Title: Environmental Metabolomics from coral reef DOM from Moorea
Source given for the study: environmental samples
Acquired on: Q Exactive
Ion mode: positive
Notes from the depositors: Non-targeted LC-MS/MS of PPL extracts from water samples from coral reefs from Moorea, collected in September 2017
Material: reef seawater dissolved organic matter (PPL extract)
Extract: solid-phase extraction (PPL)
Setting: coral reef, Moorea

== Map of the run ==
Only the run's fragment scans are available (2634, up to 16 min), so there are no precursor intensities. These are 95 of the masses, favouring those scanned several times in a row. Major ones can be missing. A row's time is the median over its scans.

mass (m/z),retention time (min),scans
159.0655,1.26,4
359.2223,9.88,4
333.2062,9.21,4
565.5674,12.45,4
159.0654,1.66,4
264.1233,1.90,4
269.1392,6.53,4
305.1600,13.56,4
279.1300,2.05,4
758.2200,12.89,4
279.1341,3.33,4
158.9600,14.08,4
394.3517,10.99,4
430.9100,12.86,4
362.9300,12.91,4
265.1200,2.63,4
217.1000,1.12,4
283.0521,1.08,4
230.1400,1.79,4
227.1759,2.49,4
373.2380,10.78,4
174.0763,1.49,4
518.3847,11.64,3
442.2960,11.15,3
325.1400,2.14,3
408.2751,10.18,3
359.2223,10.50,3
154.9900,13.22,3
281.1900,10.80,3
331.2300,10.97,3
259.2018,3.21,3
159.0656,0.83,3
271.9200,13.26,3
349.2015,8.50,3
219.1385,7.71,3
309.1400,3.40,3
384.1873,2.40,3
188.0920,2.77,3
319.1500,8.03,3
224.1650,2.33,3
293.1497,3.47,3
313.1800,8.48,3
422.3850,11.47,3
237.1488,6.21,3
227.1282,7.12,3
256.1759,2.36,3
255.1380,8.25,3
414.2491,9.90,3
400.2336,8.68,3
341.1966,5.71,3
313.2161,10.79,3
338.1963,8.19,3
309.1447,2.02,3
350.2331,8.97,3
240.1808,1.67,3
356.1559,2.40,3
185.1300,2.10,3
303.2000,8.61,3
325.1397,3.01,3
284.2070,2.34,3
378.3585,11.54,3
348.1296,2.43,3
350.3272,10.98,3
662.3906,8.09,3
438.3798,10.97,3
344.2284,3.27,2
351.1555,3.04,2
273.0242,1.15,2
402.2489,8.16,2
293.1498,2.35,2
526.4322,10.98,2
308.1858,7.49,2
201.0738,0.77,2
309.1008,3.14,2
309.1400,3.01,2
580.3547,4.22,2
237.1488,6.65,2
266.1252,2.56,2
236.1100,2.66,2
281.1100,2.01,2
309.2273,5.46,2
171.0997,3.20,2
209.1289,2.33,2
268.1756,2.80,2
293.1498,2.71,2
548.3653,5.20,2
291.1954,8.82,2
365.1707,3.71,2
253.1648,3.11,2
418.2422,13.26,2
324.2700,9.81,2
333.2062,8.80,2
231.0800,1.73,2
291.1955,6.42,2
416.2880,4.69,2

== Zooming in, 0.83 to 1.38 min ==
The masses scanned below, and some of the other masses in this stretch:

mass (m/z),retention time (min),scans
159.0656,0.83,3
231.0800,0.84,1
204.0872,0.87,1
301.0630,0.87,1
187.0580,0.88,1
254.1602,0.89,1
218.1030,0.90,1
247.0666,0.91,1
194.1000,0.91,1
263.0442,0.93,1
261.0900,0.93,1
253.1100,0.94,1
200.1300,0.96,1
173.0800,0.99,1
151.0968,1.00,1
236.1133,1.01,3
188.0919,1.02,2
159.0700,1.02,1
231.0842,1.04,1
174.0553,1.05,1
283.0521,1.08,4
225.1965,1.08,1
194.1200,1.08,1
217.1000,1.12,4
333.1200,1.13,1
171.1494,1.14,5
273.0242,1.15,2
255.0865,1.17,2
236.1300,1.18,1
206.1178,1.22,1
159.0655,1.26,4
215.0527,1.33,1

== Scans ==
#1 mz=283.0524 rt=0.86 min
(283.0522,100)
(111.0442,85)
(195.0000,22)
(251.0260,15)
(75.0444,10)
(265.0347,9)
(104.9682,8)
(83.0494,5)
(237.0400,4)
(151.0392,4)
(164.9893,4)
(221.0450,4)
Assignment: Precursor loses CH4O to 251.0260. Small ions: 83.0494 C5H7O+, 75.0444 C3H7O2+. Ranked ion formulas (unconfirmed): C17H12ClO2+, score 0.45. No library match.

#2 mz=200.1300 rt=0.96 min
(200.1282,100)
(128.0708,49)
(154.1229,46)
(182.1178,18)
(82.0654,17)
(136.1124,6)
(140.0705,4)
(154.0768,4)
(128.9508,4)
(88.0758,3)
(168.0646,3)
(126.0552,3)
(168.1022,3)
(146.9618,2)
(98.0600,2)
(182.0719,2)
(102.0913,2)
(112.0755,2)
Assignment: Likely formula C10H17NO3 ([M+H]+, ion C10H18NO3+). Estimated probability 0.81.
Peak formulas, by exact mass: 82.0654: C5H8N+ loss of C5H10O3 | 88.0758: C4H10NO+ loss of C6H8O2 | 98.0600: C5H8NO+ loss of C5H10O2 | 102.0913: C5H12NO+ loss of C5H6O2 | 112.0755: C6H10NO+ loss of C4H8O2 | 126.0552: C6H8NO2+ loss of C4H10O | 128.0708: C6H10NO2+ loss of C4H8O | 136.1124: C9H14N+ loss of CH2O2 + H2O | 140.0705: C7H10NO2+ loss of C3H8O | 154.1229: C9H16NO+ loss of CH2O2 | 168.1022: C9H14NO2+ loss of CH4O | 182.1178: C10H16NO2+ loss of H2O | 200.1282: C10H18NO3+ precursor

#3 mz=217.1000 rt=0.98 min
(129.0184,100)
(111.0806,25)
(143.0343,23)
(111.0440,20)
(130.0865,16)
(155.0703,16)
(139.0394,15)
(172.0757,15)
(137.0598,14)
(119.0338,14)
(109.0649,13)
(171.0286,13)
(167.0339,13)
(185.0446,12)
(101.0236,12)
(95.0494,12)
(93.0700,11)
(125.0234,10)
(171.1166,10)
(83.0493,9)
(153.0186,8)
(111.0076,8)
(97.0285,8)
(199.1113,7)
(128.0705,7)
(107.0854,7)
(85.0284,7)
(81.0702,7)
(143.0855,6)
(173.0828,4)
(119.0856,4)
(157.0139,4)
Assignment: Small ions: 143.0855 C11H11+, 130.0865 C6H12NO2+, 128.0705 C6H10NO2+, 111.0806 C7H11O+, 111.0440 C6H7O2+, 109.0649 C7H9O+, 107.0854 C8H11+, 97.0285 C5H5O2+, 95.0494 C6H7O+, 93.0700 C7H9+, 85.0284 C4H5O2+, 83.0493 C5H7O+, 81.0702 C6H9+. Formula: undetermined. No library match.

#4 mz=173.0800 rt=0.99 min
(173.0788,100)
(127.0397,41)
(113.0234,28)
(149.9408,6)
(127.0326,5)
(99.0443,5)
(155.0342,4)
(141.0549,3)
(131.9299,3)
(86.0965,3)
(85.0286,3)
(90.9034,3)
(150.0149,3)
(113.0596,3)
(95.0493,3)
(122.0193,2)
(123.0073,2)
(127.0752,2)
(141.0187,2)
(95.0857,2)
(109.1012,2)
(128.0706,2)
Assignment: Small ions: 141.0549 C7H9O3+, 127.0752 C7H11O2+, 127.0397 C6H7O3+, 113.0596 C6H9O2+, 113.0234 C5H5O3+, 99.0443 C5H7O2+, 95.0493 C6H7O+, 85.0286 C4H5O2+. Formula: undetermined. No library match.

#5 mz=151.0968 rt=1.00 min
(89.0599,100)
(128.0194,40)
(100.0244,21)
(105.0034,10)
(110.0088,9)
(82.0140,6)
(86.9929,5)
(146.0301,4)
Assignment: [M+H]+ of C6H14O4, probably Triethylene glycol, OCCOCCOCCO. Estimated probability 0.80. Likely class: Organooxygen compounds.
Candidates for C6H14O4 [M+H]+, with the chance of each: Triethylene glycol, OCCOCCOCCO, p=80% | none of these, p=20%
Peak formulas, by exact mass: 89.0599: C4H9O2+ (piece *CCOCCO)

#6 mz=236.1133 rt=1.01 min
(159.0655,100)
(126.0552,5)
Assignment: [M+NH4]+ of C9H14O6, probably triacetin, CC(=O)OCC(COC(C)=O)OC(C)=O. Estimated probability 0.80.
Candidates for C9H14O6 [M+NH4]+, with the chance of each: triacetin, CC(=O)OCC(COC(C)=O)OC(C)=O, p=80% | 1,1-diacetyloxypropan-2-yl acetate, CC(=O)OC(C)C(OC(C)=O)OC(C)=O, p=4% | none of these, p=16%
Peak formulas, by exact mass: 159.0655: C7H11O4+ loss of C2H7NO2

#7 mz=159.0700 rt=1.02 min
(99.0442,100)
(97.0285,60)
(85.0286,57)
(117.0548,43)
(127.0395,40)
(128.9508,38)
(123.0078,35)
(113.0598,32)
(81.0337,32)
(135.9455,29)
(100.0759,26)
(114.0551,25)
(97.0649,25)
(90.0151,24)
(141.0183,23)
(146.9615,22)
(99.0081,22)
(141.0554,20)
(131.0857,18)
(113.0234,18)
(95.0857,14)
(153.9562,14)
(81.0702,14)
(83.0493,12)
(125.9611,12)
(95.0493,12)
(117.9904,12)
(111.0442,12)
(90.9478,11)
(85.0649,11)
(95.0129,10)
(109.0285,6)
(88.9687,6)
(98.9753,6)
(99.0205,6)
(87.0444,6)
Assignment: Likely inorganic or metal-containing ion. This scan alone may not settle the call. Estimated probability 0.78.

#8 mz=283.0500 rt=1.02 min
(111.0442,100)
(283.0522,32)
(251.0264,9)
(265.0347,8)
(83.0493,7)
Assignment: Small ions: 111.0442 C6H7O2+, 83.0493 C5H7O+. Formula: undetermined. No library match.

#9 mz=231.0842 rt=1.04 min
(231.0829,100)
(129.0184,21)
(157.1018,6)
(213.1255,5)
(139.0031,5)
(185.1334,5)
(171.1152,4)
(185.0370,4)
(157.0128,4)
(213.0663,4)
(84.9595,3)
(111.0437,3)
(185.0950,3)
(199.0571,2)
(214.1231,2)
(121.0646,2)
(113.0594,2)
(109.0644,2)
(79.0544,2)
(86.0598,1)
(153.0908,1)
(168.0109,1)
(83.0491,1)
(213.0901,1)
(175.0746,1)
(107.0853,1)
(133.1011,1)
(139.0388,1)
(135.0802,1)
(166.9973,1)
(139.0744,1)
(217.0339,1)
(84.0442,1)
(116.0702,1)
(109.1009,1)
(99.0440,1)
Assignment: Best ion formula, uncertain: C8H16NaO6+. This scan alone may not settle the call.

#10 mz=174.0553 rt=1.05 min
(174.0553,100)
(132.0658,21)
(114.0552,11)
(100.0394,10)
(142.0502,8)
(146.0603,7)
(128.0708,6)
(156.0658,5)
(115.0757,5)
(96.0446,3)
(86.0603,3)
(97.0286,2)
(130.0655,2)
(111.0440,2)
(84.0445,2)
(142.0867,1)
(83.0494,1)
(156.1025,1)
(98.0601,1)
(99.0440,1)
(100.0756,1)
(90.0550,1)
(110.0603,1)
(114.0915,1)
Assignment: Likely formula C10H7NO2 ([M+H]+, ion C10H8NO2+).

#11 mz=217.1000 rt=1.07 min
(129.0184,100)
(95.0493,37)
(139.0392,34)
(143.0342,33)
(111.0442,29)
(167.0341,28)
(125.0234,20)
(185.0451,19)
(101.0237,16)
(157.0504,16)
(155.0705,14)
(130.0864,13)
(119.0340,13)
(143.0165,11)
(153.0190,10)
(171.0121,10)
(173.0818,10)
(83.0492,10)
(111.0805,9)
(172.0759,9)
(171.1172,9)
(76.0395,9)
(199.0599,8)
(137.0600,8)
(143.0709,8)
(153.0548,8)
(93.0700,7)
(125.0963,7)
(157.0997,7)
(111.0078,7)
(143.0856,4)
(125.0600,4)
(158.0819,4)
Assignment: Small ions: 130.0864 C6H12NO2+, 125.0963 C8H13O+, 111.0805 C7H11O+, 111.0442 C6H7O2+, 95.0493 C6H7O+, 93.0700 C7H9+, 83.0492 C5H7O+, 76.0395 C2H6NO2+. Formula: undetermined. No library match.

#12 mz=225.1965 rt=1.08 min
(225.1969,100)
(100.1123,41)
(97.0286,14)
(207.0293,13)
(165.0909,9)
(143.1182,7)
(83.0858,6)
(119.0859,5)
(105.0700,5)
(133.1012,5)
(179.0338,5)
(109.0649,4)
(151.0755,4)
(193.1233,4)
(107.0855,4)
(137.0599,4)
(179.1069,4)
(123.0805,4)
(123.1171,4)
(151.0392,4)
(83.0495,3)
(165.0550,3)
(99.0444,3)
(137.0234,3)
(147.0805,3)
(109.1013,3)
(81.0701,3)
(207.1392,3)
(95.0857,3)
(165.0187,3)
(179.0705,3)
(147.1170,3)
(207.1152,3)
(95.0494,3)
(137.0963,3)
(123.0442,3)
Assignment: [M+H]+ of C13H24N2O; a weak lead is Dicyclohexylurea, O=C(NC1CCCCC1)NC1CCCCC1 or something close to it. Estimated probability 0.65.
Candidates for C13H24N2O [M+H]+, with the chance of each: Dicyclohexylurea, O=C(NC1CCCCC1)NC1CCCCC1, p=18% | none of these, p=82%
Peak formulas, by exact mass: 81.0701: C6H9+ loss of C7H16N2O | 83.0495: C5H7O+ loss of C8H18N2 | 83.0858: C6H11+ loss of C7H14N2O | 95.0494: C6H7O+ loss of C7H18N2 | 95.0857: C7H11+ loss of C6H14N2O | 100.1123: C6H14N+ loss of C7H11NO | 105.0700: C8H9+ | 107.0855: C8H11+ loss of C5H14N2O | 109.0649: C7H9O+ loss of C6H16N2 | 109.1013: C8H13+ loss of C5H12N2O | 119.0859: C9H11+ | 123.0805: C8H11O+ loss of C5H14N2 | 123.1171: C9H15+ loss of C4H10N2O | 133.1012: C10H13+ | 137.0963: C9H13O+ loss of C4H12N2 | 143.1182: C7H15N2O+ loss of C6H10 | 147.1170: C11H15+ | 225.1969: C13H25N2O+ precursor

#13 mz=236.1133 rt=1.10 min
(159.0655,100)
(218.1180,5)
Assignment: [M+NH4]+ of C9H14O6, probably triacetin, CC(=O)OCC(COC(C)=O)OC(C)=O. Estimated probability 0.81.
Candidates for C9H14O6 [M+NH4]+, with the chance of each: triacetin, CC(=O)OCC(COC(C)=O)OC(C)=O, p=81% | 1,1-diacetyloxypropan-2-yl acetate, CC(=O)OC(C)C(OC(C)=O)OC(C)=O, p=4% | none of these, p=15%
Peak formulas, by exact mass: 159.0655: C7H11O4+ loss of C2H7NO2

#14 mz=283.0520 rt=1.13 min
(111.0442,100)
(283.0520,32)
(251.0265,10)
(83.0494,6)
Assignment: Small ions: 83.0494 C5H7O+. Ranked ion formulas (unconfirmed): C17H12ClO2+, score 0.47; C16H12O3P+, score 0.21. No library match.

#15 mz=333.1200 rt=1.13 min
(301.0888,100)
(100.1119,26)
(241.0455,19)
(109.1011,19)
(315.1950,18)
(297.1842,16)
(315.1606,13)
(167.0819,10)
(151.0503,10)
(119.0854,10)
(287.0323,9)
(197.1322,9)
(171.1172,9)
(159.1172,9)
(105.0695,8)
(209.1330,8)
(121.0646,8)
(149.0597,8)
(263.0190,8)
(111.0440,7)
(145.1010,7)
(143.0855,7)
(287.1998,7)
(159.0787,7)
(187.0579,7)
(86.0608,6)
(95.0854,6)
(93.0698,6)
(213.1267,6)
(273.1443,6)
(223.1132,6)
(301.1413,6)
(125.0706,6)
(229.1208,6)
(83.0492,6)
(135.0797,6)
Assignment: Small ions: 171.1172 C13H15+, 167.0819 C8H11N2O2+, 159.1172 C12H15+, 143.0855 C11H11+, 121.0646 C8H9O+, 119.0854 C9H11+, 111.0440 C6H7O2+, 109.1011 C8H13+, 105.0695 C8H9+, 100.1119 C6H14N+, 95.0854 C7H11+, 93.0698 C7H9+, 83.0492 C5H7O+. Formula: undetermined. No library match.

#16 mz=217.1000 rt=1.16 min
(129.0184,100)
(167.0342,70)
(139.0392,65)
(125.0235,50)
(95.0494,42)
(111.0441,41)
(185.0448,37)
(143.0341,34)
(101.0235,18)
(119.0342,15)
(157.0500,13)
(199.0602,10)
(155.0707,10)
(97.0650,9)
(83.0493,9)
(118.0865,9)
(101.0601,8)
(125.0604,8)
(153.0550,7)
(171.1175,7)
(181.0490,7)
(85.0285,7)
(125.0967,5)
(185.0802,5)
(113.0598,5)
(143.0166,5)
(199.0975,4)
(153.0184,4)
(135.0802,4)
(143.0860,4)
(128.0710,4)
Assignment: Small ions: 125.0604 C7H9O2+, 118.0865 C5H12NO2+, 111.0441 C6H7O2+, 101.0601 C5H9O2+, 97.0650 C6H9O+, 95.0494 C6H7O+, 85.0285 C4H5O2+, 83.0493 C5H7O+. Formula: undetermined. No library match.

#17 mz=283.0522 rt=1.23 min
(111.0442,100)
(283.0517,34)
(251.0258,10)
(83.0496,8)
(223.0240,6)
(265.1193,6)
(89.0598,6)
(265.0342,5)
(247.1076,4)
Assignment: Small ions: 89.0598 C4H9O2+, 83.0496 C5H7O+. Ranked ion formulas (unconfirmed): C17H12ClO2+, score 0.44. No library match.

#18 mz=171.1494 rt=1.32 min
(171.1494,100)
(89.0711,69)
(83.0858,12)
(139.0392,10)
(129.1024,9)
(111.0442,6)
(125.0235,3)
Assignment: Likely formula C9H18N2O ([M+H]+, ion C9H19N2O+). Estimated probability 0.88.
Candidates for C9H18N2O [M+H]+, with the chance of each: 3-Cyclohexyl-1,1-dimethylurea, CN(C)C(=O)NC1CCCCC1, p=12% | 1-Cyclohexyl-3-ethylurea, CCNC(=O)NC1CCCCC1, p=5% | none of these, p=83%
Peak formulas, by exact mass: 83.0858: C6H11+ loss of C3H8N2O | 89.0711: C3H9N2O+ loss of C6H10 | 129.1024: C6H13N2O+ loss of C3H6 | 171.1494: C9H19N2O+ precursor

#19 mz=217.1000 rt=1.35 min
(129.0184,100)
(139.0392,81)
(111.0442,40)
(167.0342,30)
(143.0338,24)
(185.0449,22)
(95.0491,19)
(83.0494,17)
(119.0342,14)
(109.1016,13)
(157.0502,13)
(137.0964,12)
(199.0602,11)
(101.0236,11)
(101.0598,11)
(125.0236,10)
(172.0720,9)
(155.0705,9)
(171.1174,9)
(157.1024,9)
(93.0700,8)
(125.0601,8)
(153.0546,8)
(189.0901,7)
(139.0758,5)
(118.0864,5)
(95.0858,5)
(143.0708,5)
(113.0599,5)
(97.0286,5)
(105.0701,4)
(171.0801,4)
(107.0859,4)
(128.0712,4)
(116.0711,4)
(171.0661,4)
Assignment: Small ions: 137.0964 C9H13O+, 125.0601 C7H9O2+, 111.0442 C6H7O2+, 109.1016 C8H13+, 101.0598 C5H9O2+, 95.0491 C6H7O+, 93.0700 C7H9+, 83.0494 C5H7O+. Formula: undetermined. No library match.

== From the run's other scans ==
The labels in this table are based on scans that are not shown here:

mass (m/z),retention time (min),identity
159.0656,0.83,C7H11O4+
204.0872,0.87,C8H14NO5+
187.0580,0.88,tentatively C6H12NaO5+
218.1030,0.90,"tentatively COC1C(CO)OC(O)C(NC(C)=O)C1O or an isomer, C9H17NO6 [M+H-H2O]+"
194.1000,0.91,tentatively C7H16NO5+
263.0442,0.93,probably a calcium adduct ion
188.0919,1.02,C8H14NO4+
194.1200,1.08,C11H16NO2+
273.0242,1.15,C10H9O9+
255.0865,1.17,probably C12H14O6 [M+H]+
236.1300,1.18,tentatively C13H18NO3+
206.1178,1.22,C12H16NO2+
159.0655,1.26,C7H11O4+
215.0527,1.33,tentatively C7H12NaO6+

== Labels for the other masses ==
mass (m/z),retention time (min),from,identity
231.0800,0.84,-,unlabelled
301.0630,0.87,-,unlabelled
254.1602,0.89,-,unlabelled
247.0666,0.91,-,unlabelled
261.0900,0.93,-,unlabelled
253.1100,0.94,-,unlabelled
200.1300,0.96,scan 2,probably C10H17NO3 [M+H]+
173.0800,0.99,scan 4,unlabelled
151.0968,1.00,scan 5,"likely Triethylene glycol, C6H14O4 [M+H]+, usually a lab contaminant"
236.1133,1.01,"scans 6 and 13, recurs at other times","likely triacetin, C9H14O6 [M+NH4]+ (perhaps background, or a peak's tail)"
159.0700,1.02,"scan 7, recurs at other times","probably an inorganic or metal-containing ion (perhaps background, or a peak's tail)"
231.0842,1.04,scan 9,tentatively C8H16NaO6+
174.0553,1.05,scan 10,probably C10H7NO2 [M+H]+
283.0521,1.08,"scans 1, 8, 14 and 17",unlabelled
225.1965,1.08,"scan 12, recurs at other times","tentatively Dicyclohexylurea or an isomer, C13H24N2O [M+H]+, usually a lab contaminant (perhaps background, or a peak's tail)"
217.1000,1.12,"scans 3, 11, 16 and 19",unlabelled
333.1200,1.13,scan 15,unlabelled
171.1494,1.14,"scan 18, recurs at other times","probably C9H18N2O [M+H]+ (perhaps background, or a peak's tail)"